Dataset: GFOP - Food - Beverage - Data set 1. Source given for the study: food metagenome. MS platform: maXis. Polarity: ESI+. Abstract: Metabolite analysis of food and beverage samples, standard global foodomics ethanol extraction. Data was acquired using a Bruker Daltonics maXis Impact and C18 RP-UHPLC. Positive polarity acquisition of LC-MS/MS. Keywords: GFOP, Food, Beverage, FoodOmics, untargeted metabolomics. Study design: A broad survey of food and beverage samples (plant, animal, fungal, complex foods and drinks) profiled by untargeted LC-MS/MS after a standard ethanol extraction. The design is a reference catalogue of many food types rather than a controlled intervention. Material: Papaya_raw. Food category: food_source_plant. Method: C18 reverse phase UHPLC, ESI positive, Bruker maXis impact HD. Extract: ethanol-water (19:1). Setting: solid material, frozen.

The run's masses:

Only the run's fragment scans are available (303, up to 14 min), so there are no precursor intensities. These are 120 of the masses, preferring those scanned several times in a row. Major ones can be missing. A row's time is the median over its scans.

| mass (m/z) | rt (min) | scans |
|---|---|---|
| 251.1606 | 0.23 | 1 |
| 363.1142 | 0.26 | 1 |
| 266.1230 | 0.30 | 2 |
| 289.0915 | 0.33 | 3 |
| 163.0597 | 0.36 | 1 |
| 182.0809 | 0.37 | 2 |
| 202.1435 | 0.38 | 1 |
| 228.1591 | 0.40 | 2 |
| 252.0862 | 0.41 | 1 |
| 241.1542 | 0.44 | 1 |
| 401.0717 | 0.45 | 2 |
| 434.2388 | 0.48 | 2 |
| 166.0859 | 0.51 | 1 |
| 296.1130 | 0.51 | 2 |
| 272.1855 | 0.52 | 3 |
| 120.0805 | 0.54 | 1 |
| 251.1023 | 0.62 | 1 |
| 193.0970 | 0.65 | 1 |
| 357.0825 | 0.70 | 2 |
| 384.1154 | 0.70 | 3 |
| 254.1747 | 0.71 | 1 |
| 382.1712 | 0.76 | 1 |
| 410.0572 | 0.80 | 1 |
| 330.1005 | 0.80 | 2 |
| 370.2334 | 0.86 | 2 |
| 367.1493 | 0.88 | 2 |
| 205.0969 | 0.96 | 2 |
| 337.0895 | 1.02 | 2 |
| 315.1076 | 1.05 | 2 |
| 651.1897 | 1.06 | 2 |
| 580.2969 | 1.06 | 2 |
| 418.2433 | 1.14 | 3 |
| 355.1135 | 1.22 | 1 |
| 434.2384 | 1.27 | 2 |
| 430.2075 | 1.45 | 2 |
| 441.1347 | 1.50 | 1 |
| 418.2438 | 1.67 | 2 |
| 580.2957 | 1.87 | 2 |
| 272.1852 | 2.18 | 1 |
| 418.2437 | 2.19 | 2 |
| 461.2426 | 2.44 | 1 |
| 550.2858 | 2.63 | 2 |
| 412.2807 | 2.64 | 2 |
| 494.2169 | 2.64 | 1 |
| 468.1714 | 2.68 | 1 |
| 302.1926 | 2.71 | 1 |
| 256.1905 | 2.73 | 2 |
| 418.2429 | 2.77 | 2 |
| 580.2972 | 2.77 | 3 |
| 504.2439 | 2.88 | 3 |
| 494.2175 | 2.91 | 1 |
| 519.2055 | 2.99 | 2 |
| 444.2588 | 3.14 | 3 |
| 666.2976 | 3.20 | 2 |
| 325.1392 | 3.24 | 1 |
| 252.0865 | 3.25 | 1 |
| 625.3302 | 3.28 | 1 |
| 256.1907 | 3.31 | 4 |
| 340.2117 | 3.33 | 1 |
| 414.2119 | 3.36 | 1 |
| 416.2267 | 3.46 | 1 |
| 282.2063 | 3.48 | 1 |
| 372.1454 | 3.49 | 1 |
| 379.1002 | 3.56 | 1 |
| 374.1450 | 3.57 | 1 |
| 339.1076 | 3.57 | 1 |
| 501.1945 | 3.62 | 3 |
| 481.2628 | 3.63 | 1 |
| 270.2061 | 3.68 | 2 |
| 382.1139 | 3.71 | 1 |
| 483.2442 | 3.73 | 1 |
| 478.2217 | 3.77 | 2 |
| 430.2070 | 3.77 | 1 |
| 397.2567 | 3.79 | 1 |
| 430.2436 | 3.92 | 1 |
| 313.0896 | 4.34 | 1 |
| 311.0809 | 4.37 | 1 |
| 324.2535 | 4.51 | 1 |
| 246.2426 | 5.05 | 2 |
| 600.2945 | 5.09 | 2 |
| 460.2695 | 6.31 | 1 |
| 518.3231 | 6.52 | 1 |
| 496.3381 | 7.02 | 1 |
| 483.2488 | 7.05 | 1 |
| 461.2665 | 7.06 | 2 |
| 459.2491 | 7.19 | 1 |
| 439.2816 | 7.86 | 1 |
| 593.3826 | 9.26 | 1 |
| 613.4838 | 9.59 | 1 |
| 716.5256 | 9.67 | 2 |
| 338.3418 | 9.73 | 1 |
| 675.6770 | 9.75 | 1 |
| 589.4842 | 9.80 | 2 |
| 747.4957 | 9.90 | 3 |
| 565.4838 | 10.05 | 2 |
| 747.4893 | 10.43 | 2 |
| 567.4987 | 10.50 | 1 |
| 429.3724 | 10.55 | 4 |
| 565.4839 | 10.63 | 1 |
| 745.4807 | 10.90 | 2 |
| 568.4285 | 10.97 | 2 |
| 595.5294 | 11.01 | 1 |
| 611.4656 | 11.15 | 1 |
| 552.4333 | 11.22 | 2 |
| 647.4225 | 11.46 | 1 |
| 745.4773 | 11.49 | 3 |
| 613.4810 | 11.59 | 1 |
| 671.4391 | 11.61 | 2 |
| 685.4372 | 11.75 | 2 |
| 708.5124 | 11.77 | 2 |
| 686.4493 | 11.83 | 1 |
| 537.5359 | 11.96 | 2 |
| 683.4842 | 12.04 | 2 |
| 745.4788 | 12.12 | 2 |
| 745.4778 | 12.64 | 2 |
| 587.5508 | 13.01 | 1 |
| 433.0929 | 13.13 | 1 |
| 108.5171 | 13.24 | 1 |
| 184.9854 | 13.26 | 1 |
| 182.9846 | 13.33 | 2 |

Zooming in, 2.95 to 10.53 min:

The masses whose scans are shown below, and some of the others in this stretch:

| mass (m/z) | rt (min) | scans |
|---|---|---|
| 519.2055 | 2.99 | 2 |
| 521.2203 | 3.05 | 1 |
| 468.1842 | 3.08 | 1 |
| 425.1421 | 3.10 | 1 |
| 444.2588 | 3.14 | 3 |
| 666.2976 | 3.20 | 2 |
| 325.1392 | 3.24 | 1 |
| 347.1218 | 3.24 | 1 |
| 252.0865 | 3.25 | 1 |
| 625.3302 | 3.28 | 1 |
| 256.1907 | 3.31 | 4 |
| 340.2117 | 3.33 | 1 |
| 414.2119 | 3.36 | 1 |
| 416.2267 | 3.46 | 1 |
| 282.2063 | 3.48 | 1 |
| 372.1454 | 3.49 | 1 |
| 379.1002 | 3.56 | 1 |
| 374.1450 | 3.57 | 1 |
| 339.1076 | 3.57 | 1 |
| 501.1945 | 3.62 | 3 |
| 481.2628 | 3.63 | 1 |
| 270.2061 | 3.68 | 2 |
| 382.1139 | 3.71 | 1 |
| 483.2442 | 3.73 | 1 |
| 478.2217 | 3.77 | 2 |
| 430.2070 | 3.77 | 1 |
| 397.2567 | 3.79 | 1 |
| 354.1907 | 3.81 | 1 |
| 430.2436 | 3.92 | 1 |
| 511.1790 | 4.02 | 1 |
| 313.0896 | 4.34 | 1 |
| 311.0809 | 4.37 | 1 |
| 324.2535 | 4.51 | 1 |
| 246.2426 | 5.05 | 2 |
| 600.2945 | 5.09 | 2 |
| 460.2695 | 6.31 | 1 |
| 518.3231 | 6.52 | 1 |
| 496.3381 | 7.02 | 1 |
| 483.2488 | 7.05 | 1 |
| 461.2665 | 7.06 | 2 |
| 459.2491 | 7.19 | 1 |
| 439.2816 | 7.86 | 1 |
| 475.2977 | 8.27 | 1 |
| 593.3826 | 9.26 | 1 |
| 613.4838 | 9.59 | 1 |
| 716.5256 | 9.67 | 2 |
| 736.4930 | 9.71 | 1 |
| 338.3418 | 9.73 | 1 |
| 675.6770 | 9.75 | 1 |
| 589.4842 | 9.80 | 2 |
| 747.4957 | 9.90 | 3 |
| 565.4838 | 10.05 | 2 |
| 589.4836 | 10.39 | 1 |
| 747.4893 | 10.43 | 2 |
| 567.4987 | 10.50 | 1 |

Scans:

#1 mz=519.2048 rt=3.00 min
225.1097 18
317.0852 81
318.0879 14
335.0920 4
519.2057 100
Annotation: Ion formula C21H36NaO13+; adduct and structure open. Confidence 0.96.
Peaks:
- 519.2057 precursor
- 335.0920 C11H20NaO10+
- 225.1097 C10H18NaO4+

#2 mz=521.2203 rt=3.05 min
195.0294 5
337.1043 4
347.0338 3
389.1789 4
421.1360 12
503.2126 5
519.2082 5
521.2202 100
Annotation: Formula C26H26F2N8O2 ([M+H]+), rings plus double bonds: 17. No structure assigned.
Peaks:
- 521.2202 precursor
- 503.2126 C26H25F2N8O+
- 421.1360 C22H17F2N5O2+•

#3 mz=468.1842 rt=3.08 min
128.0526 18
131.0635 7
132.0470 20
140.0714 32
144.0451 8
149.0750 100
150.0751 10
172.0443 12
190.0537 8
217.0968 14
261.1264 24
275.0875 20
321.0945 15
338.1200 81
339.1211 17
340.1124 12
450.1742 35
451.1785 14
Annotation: Ion C18H34N3O7S2+, likely [M+H]+ of C18H33N3O7S2; structure open. Confidence 0.76. Likely class: Carboxylic acids and derivatives.
Peaks:
- 450.1742 C18H32N3O6S2+
- 340.1124 C15H22N3O2S2+
- 338.1200 C12H24N3O4S2+
- 321.0945 C12H21N2O4S2+
- 261.1264 C11H21N2O3S+
- 217.0968 C12H13N2O2+
- 190.0537 C7H12NO3S+
- 172.0443 C3H10NO7+
- 150.0751 C5H12NO4+
- 149.0750 C5H13N2OS+
- 144.0451 C9H6NO+
- 132.0470 C5H10NOS+
- 131.0635 C5H11N2S+
- 128.0526 C6H10NS+

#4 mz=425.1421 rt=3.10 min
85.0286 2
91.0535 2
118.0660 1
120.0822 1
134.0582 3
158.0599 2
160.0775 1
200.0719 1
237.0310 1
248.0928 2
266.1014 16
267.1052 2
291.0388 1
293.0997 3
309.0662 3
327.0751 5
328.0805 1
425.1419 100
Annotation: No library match. Formula: undetermined. Precursor loses C5H8O4 to 293.0997. Small ions: 91.0535 C7H7+, 85.0286 C4H5O2+.

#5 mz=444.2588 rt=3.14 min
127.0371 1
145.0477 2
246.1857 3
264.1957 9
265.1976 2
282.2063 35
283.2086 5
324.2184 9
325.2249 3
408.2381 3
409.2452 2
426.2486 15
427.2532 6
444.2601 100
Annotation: Ion C22H38NO8+, likely [M+H]+ of C22H37NO8; structure open. Confidence 0.94.
Peaks:
- 444.2601 precursor
- 426.2486 C22H36NO7+
- 408.2381 C22H34NO6+
- 282.2063 C16H28NO3+
- 264.1957 C16H26NO2+
- 246.1857 C16H24NO+

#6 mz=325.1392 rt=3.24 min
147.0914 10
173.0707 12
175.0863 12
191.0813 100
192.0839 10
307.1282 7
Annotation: Likely Quinoxalinedione + 2Methyl +, Cc1cc2[nH]c(=O)c(=O)n(CC(O)C(O)C(O)CO)c2cc1C (C15H20N2O6, [M+H]+). Confidence 0.79. Likely class: Diazanaphthalenes.
Peaks:
- 307.1282 C15H19N2O5+
- 191.0813 C10H11N2O2+ (piece *n1c(=O)c(=O)[nH]c2cc(C)c(C)cc21)
- 175.0863 C10H11N2O+
- 173.0707 C10H9N2O+
- 147.0914 C9H11N2+
Possible structures for C15H20N2O6 [M+H]+ (probability):
- Quinoxalinedione + 2Methyl +, Cc1cc2[nH]c(=O)c(=O)n(CC(O)C(O)C(O)CO)c2cc1C, p=0.79
- Cc1cc2[nH]c(=O)c(=O)[nH]c2c(CC(O)C(O)C(O)CO)c1C, p=0.05
- none of these, p=0.16

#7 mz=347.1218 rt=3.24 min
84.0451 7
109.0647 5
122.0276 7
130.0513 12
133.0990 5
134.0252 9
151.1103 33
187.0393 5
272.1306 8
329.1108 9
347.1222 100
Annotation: Comes out with scan 6, and the two masses fit one molecule, C15H20N2O6, as [M+H]+ there and [M+Na]+ here. That would make the ion C15H20N2NaO6+.

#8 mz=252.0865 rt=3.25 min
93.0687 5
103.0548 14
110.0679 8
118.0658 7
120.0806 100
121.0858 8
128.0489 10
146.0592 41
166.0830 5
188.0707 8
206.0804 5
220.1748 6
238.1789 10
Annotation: [M+H]+ of C12H13NO5; best candidate, uncertain: n-carboxyacetyl-d-phenylalanine, O=C(O)CC(=O)NC(Cc1ccccc1)C(=O)O. Confidence 0.51.
Peaks:
- 206.0804 C11H12NO3+
- 188.0707 C11H10NO2+
- 146.0592 C9H8NO+
- 128.0489 C9H6N+
- 120.0806 C8H10N+
- 118.0658 C8H8N+
- 103.0548 C8H7+
- 93.0687 C7H9+
Possible structures for C12H13NO5 [M+H]+ (probability):
- n-carboxyacetyl-d-phenylalanine, O=C(O)CC(=O)NC(Cc1ccccc1)C(=O)O, p=0.51
- none of these, p=0.49

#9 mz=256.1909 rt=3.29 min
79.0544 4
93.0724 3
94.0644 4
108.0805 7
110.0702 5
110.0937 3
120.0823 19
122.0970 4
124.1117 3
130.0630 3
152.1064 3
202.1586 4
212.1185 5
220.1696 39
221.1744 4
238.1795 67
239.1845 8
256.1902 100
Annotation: Ion C14H26NO3+, likely [M+H]+ of C14H25NO3; structure open. Confidence 0.91.
Peaks:
- 256.1902 precursor
- 238.1795 C14H24NO2+
- 220.1696 C14H22NO+
- 202.1586 C14H20N+
- 152.1064 C9H14NO+
- 124.1117 C8H14N+
- 122.0970 C8H12N+
- 108.0805 C7H10N+
- 94.0644 C6H8N+
- 79.0544 C6H7+

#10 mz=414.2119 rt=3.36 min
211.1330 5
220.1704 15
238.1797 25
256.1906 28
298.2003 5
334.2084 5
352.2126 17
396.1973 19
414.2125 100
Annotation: Tentative composition C20H32NO8+. Confidence 0.72.
Peaks:
- 414.2125 precursor
- 352.2126 C19H30NO5+
- 298.2003 C16H28NO4+
- 256.1906 C14H26NO3+
- 238.1797 C14H24NO2+
- 220.1704 C14H22NO+
- 211.1330 C12H19O3+

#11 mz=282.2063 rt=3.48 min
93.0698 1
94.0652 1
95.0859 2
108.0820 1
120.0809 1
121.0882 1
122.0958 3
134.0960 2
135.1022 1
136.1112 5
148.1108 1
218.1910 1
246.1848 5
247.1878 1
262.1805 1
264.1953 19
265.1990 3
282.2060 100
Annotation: Ion C16H28NO3+, likely [M+H]+ of C16H27NO3; structure open. Confidence 0.72.
Peaks:
- 282.2060 precursor
- 264.1953 C16H26NO2+
- 246.1848 C16H24NO+
- 218.1910 C15H24N+
- 148.1108 C10H14N+
- 136.1112 C9H14N+
- 134.0960 C9H12N+
- 122.0958 C8H12N+
- 120.0809 C8H10N+
- 95.0859 C7H11+
- 94.0652 C6H8N+
- 93.0698 C7H9+

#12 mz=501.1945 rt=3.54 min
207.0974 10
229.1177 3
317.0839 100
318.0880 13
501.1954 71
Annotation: Ion C21H34NaO12+, likely [M+Na]+ of C21H34O12; structure open. Confidence 0.97.
Peaks:
- 501.1954 precursor
- 317.0839 C11H18NaO9+
- 207.0974 C10H16NaO3+
Possible structures for C21H34O12 [M+Na]+ (probability):
- CC(C)(O)C1CC=C(C(=O)OC2OC(COC3OCC(O)C(O)C3O)C(O)C(O)C2O)CC1, p=0.16
- none of these, p=0.84

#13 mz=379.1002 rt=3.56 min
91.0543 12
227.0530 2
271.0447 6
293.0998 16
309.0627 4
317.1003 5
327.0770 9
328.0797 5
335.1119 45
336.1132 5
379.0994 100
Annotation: Ion formula C16H20NaO9+; adduct and structure open. This scan alone may not settle the call.

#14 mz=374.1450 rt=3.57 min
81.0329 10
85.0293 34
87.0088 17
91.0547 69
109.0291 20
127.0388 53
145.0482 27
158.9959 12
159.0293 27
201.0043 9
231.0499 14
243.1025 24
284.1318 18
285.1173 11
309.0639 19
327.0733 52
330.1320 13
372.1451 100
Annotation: Ion formula C16H24NO9+; adduct and structure open. Confidence 1.00.
Peaks:
- 330.1320 C15H22O8+•
- 285.1173 C10H21O9+
- 243.1025 C15H15O3+
- 231.0499 C9H11O7+
- 159.0293 C6H7O5+
- 145.0482 C6H9O4+
- 127.0388 C6H7O3+
- 109.0291 C6H5O2+
- 91.0547 C7H7+
- 85.0293 C4H5O2+
- 81.0329 C5H5O+

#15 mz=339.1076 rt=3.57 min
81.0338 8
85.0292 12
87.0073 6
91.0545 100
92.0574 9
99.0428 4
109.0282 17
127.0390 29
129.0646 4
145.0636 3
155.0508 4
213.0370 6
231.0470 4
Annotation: Ion formula C16H19O8+; adduct and structure open. Confidence 1.00.
Peaks:
- 127.0390 C6H7O3+
- 109.0282 C6H5O2+
- 99.0428 C5H7O2+
- 91.0545 C7H7+
- 87.0073 C3H3O3+
- 85.0292 C4H5O2+
- 81.0338 C5H5O+

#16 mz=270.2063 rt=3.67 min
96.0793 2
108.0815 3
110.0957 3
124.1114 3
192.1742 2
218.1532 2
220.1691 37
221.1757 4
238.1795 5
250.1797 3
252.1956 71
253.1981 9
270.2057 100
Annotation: Ion C15H28NO3+, likely [M+H]+ of C15H27NO3; structure open. Confidence 0.96.
Peaks:
- 270.2057 precursor
- 252.1956 C15H26NO2+
- 238.1795 C14H24NO2+
- 220.1691 C14H22NO+
- 110.0957 C7H12N+
- 108.0815 C7H10N+

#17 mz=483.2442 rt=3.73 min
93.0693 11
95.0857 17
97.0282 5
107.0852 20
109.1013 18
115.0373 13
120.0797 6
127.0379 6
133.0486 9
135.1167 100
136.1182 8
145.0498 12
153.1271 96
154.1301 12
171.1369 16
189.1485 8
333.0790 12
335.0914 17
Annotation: Tentative composition C21H39O12+. This ion alone may not settle the call. Confidence 0.53.
Peaks:
- 189.1485 C10H21O3+
- 171.1369 C10H19O2+
- 153.1271 C10H17O+
- 145.0498 C6H9O4+
- 135.1167 C10H15+
- 133.0486 C5H9O4+
- 127.0379 C6H7O3+
- 109.1013 C8H13+
- 107.0852 C8H11+
- 97.0282 C5H5O2+
- 95.0857 C7H11+
- 93.0693 C7H9+

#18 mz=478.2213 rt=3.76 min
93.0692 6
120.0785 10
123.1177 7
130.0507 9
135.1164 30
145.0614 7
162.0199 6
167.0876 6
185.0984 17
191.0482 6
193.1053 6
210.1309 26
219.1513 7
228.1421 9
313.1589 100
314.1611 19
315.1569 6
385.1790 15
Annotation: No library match. Formula: undetermined. Small ions: 135.1164 C10H15+, 93.0692 C7H9+.

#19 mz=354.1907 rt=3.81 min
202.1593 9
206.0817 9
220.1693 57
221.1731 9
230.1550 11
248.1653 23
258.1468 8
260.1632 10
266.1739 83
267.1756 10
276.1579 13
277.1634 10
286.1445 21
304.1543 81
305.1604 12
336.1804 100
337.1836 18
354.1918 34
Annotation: Ion C18H28NO6+, likely [M+H]+ of C18H27NO6; structure open. Confidence 0.82.
Peaks:
- 354.1918 precursor
- 336.1804 C18H26NO5+
- 304.1543 C17H22NO4+
- 286.1445 C17H20NO3+
- 277.1634 C13H25O6+
- 276.1579 C16H22NO3+
- 266.1739 C15H24NO3+
- 260.1632 C16H22NO2+
- 258.1468 C16H20NO2+
- 248.1653 C15H22NO2+
- 220.1693 C14H22NO+
- 206.0817 C11H12NO3+
- 202.1593 C14H20N+

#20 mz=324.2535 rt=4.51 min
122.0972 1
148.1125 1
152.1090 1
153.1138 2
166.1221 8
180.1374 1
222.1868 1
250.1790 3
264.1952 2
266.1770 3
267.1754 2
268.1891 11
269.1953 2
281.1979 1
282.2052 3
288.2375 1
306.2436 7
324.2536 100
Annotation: Ion C19H34NO3+, likely [M+H]+ of C19H33NO3; structure open. Confidence 0.88.
Peaks:
- 324.2536 precursor
- 306.2436 C19H32NO2+
- 282.2052 C16H28NO3+
- 281.1979 C16H27NO3+•
- 268.1891 C15H26NO3+
- 264.1952 C16H26NO2+
- 250.1790 C15H24NO2+
- 180.1374 C11H18NO+
- 166.1221 C10H16NO+
- 148.1125 C10H14N+

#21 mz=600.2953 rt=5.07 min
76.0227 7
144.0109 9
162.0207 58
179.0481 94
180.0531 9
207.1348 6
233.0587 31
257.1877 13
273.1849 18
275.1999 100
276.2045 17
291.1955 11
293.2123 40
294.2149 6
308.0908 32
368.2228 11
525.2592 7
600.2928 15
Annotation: Ion C28H46N3O9S+, likely [M+H]+ of C28H45N3O9S; structure open. Confidence 0.75.
Peaks:
- 600.2928 precursor
- 525.2592 C26H41N2O7S+
- 291.1955 C18H27O3+
- 275.1999 C18H27O2+
- 273.1849 C18H25O2+
- 257.1877 C16H23N3+•
- 207.1348 C8H19N2O4+
- 144.0109 C5H6NO2S+

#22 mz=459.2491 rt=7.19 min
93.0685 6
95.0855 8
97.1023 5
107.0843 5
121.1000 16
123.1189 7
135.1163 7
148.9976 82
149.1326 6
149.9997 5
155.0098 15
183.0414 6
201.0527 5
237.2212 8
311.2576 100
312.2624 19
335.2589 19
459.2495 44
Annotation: Ion C21H41NaO7P+, likely [M+Na]+ of C21H41O7P; structure open. Confidence 0.93. Likely class: Glycerophospholipids.
Peaks:
- 459.2495 precursor
- 311.2576 C19H35O3+
- 237.2212 C16H29O+
- 149.1326 C11H17+
- 148.9976 C2H7NaO4P+
- 135.1163 C10H15+
- 121.1000 C9H13+
- 107.0843 C8H11+
- 95.0855 C7H11+
Possible structures for C21H41O7P [M+Na]+ (probability):
- CCCCCCC=CCCCCCCCC(=O)OCC(O)COP(=O)(O)OCC (in silico), p=0.13
- CCCCCCC=CCCCCCCCC(=O)OCC(O)COP(=O)(OC)OC (in silico), p=0.06
- none of these, p=0.81

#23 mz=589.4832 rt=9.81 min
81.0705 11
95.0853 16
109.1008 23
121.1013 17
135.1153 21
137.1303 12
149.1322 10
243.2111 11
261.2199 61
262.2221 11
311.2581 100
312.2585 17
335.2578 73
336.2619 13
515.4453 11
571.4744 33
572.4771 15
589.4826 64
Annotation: Ion formula C37H65O5+; adduct and structure open. Confidence 1.00. Likely class: Glycerolipids.
Peaks:
- 589.4826 precursor
- 571.4744 C37H63O4+
- 515.4453 C34H59O3+
- 335.2578 C21H35O3+
- 311.2581 C19H35O3+
- 261.2199 C18H29O+
- 243.2111 C18H27+
- 149.1322 C11H17+
- 121.1013 C9H13+
- 109.1008 C8H13+
- 95.0853 C7H11+
- 81.0705 C6H9+

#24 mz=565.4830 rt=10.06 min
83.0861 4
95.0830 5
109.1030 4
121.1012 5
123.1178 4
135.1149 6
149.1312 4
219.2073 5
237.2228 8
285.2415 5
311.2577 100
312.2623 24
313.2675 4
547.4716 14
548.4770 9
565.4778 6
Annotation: Ion C35H65O5+, likely [M+H]+ of C35H64O5; structure open. Confidence 0.99.
Peaks:
- 565.4778 precursor
- 547.4716 C35H63O4+
- 311.2577 C19H35O3+
- 285.2415 C17H33O3+
- 149.1312 C11H17+
- 121.1012 C9H13+

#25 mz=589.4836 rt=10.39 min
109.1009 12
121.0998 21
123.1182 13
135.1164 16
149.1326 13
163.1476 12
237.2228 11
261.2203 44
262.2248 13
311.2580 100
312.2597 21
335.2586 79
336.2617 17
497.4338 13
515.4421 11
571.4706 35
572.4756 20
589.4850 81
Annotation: Ion formula C37H65O5+; adduct and structure open. Confidence 1.00.
Peaks:
- 589.4850 precursor
- 572.4756 C37H64O4+•
- 571.4706 C37H63O4+
- 515.4421 C34H59O3+
- 497.4338 C34H57O2+
- 335.2586 C21H35O3+
- 311.2580 C19H35O3+
- 261.2203 C18H29O+
- 163.1476 C12H19+
- 149.1326 C11H17+
- 135.1164 C10H15+
- 109.1009 C8H13+

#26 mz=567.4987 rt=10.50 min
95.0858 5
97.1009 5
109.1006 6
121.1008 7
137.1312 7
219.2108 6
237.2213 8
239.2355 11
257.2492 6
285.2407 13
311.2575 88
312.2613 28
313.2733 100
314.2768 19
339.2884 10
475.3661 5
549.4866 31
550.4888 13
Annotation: Ion C35H67O5+, likely [M+H]+ of C35H66O5; structure open. Confidence 0.98. Likely class: Glycerolipids.
Peaks:
- 549.4866 C35H65O4+
- 339.2884 C21H39O3+
- 313.2733 C19H37O3+
- 311.2575 C19H35O3+
- 285.2407 C17H33O3+
- 239.2355 C16H31O+
- 237.2213 C16H29O+
- 219.2108 C16H27+
- 137.1312 C10H17+
- 121.1008 C9H13+
- 109.1006 C8H13+
- 97.1009 C7H13+
- 95.0858 C7H11+

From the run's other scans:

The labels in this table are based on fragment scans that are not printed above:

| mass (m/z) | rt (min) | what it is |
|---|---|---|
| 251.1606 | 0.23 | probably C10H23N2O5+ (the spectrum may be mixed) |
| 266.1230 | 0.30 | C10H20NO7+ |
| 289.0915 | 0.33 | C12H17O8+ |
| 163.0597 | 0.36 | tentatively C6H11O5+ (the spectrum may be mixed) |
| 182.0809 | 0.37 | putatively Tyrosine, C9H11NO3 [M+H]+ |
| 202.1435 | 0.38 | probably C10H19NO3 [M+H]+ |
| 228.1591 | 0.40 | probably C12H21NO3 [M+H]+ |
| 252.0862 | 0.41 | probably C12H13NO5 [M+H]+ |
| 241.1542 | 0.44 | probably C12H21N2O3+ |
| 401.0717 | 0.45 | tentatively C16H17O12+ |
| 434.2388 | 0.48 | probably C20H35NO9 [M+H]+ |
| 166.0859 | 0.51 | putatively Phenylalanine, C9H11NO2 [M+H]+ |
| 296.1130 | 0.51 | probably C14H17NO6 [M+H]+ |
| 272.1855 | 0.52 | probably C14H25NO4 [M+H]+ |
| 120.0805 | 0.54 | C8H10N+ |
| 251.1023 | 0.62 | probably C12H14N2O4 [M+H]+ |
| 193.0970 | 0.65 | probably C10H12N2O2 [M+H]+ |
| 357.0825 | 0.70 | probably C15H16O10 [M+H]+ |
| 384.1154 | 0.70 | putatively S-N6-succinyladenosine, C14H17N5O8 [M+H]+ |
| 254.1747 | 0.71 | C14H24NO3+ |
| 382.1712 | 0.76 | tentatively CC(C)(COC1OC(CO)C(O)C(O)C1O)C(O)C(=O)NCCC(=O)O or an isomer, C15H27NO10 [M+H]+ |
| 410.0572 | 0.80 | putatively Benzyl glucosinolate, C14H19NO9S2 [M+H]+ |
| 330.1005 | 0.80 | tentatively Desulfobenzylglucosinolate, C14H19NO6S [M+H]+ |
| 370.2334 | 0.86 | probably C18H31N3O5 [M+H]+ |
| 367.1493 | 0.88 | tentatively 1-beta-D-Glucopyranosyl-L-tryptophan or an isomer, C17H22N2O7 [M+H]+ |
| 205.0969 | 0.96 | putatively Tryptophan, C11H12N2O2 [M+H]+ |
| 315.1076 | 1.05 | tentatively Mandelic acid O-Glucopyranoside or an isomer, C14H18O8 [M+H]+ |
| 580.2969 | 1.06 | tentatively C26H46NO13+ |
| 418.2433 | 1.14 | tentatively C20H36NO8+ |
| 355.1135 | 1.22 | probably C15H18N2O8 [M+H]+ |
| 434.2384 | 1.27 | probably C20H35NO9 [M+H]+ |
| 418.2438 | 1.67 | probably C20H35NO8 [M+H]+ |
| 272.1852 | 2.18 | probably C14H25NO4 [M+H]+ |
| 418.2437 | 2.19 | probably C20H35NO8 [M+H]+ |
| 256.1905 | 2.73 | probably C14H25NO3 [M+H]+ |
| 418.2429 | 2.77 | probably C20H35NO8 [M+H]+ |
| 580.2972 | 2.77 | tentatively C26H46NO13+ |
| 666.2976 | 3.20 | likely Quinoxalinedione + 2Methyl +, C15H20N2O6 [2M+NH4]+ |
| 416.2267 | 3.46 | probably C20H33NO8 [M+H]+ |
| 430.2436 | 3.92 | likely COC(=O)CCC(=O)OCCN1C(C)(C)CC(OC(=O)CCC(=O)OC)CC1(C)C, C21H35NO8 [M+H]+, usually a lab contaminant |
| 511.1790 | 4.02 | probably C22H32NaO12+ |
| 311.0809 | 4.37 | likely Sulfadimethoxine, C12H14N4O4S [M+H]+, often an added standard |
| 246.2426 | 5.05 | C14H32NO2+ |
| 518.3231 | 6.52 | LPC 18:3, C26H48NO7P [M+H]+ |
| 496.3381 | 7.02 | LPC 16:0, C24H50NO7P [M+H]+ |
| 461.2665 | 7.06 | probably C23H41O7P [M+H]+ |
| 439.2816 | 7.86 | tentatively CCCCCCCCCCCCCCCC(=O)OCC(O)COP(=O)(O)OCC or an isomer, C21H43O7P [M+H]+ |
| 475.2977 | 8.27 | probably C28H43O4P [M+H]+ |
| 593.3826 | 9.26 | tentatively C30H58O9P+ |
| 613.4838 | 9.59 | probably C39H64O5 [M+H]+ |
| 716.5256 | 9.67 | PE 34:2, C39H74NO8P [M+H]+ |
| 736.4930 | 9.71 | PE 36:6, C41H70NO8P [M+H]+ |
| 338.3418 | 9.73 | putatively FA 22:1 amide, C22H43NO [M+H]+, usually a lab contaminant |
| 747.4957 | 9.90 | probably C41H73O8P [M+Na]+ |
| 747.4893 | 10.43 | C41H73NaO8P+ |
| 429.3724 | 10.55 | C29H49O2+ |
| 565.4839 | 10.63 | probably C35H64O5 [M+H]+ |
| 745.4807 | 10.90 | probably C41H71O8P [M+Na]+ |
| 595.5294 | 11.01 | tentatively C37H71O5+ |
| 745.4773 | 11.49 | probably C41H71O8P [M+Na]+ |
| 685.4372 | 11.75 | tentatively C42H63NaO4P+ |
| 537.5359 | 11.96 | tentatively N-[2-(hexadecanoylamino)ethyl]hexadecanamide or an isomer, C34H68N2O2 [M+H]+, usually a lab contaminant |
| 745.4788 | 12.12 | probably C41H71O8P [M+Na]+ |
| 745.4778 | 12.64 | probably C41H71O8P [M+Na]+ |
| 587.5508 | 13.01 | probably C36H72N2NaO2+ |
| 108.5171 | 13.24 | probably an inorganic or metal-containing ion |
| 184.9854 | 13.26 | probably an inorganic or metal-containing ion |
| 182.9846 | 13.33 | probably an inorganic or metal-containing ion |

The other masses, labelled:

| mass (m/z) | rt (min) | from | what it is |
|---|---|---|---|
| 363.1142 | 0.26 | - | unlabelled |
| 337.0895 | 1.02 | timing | probably [M+Na]+ of the molecule that gives 315.1076 (tentatively Mandelic acid O-Glucopyranoside or an isomer) |
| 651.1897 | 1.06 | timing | probably [2M+Na]+ of the molecule that gives 315.1076 (tentatively Mandelic acid O-Glucopyranoside or an isomer) |
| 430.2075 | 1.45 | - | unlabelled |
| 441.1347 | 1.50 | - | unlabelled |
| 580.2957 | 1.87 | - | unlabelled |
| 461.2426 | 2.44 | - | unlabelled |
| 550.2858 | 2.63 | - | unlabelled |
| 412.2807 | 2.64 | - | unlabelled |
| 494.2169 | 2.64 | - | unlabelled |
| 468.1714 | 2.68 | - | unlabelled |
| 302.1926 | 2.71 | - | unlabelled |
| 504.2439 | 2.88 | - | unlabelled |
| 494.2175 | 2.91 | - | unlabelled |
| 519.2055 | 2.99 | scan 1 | C21H36NaO13+ |
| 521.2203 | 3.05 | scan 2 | probably C26H26F2N8O2 [M+H]+ |
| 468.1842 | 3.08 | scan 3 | probably C18H33N3O7S2 [M+H]+ |
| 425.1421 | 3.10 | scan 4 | unlabelled |
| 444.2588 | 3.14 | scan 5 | probably C22H37NO8 [M+H]+ |
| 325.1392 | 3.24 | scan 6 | likely Quinoxalinedione + 2Methyl +, C15H20N2O6 [M+H]+ |
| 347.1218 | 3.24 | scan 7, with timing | probably [M+Na]+ of the molecule that gives 325.1392 (likely Quinoxalinedione + 2Methyl +) |
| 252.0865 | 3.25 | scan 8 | tentatively n-carboxyacetyl-d-phenylalanine, C12H13NO5 [M+H]+ |
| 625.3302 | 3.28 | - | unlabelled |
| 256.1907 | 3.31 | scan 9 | probably C14H25NO3 [M+H]+ |
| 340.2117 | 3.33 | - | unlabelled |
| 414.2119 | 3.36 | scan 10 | tentatively C20H32NO8+ |
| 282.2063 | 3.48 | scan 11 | probably C16H27NO3 [M+H]+ |
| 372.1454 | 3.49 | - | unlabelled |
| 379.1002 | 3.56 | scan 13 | probably C16H20NaO9+ |
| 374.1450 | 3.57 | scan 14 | C16H24NO9+ |
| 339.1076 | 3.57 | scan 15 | C16H19O8+ |
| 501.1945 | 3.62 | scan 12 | probably C21H34O12 [M+Na]+ |
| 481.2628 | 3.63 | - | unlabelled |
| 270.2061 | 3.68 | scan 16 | probably C15H27NO3 [M+H]+ |
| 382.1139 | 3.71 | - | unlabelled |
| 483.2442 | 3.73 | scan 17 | tentatively C21H39O12+ |
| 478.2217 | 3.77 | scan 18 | unlabelled |
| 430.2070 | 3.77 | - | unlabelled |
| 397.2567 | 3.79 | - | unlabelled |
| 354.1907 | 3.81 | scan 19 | probably C18H27NO6 [M+H]+ |
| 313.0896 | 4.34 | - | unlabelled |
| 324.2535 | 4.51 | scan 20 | probably C19H33NO3 [M+H]+ |
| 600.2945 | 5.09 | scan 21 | probably C28H45N3O9S [M+H]+ |
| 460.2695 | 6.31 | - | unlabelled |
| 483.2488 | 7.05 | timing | probably [M+Na]+ of the molecule that gives 461.2665 (C23H41O7P) |
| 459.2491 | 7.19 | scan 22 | probably C21H41O7P [M+Na]+ |
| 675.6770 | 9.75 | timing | probably [2M+H]+ of the molecule that gives 338.3418 (putatively FA 22:1 amide), usually a lab contaminant |
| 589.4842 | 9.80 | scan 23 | C37H65O5+ |
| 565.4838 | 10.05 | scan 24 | probably C35H64O5 [M+H]+ |
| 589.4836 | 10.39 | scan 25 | C37H65O5+ |
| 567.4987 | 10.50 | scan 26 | probably C35H66O5 [M+H]+ |
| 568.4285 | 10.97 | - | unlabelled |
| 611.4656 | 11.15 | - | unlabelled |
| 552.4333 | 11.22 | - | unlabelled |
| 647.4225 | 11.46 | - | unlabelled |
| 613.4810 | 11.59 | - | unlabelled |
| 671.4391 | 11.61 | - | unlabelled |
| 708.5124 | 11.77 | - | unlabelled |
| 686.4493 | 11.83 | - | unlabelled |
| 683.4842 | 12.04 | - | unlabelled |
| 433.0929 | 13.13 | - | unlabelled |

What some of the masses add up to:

- At 1.05 min, 3 masses probably come from one molecule, tentatively Mandelic acid O-Glucopyranoside or an isomer (C14H18O8): 315.1076 [M+H]+, 337.0895 [M+Na]+ and 651.1897 [2M+Na]+.
- At 3.24 min, 2 masses probably come from one molecule, likely Quinoxalinedione + 2Methyl + (C15H20N2O6): 325.1392 [M+H]+ and 347.1218 [M+Na]+.
- At 7.06 min, 2 masses probably come from one molecule, C23H41O7P: 461.2665 [M+H]+ and 483.2488 [M+Na]+.
- At 9.73 min, 2 masses probably come from one molecule, putatively FA 22:1 amide (C22H43NO), usually a lab contaminant: 338.3418 [M+H]+ and 675.6770 [2M+H]+.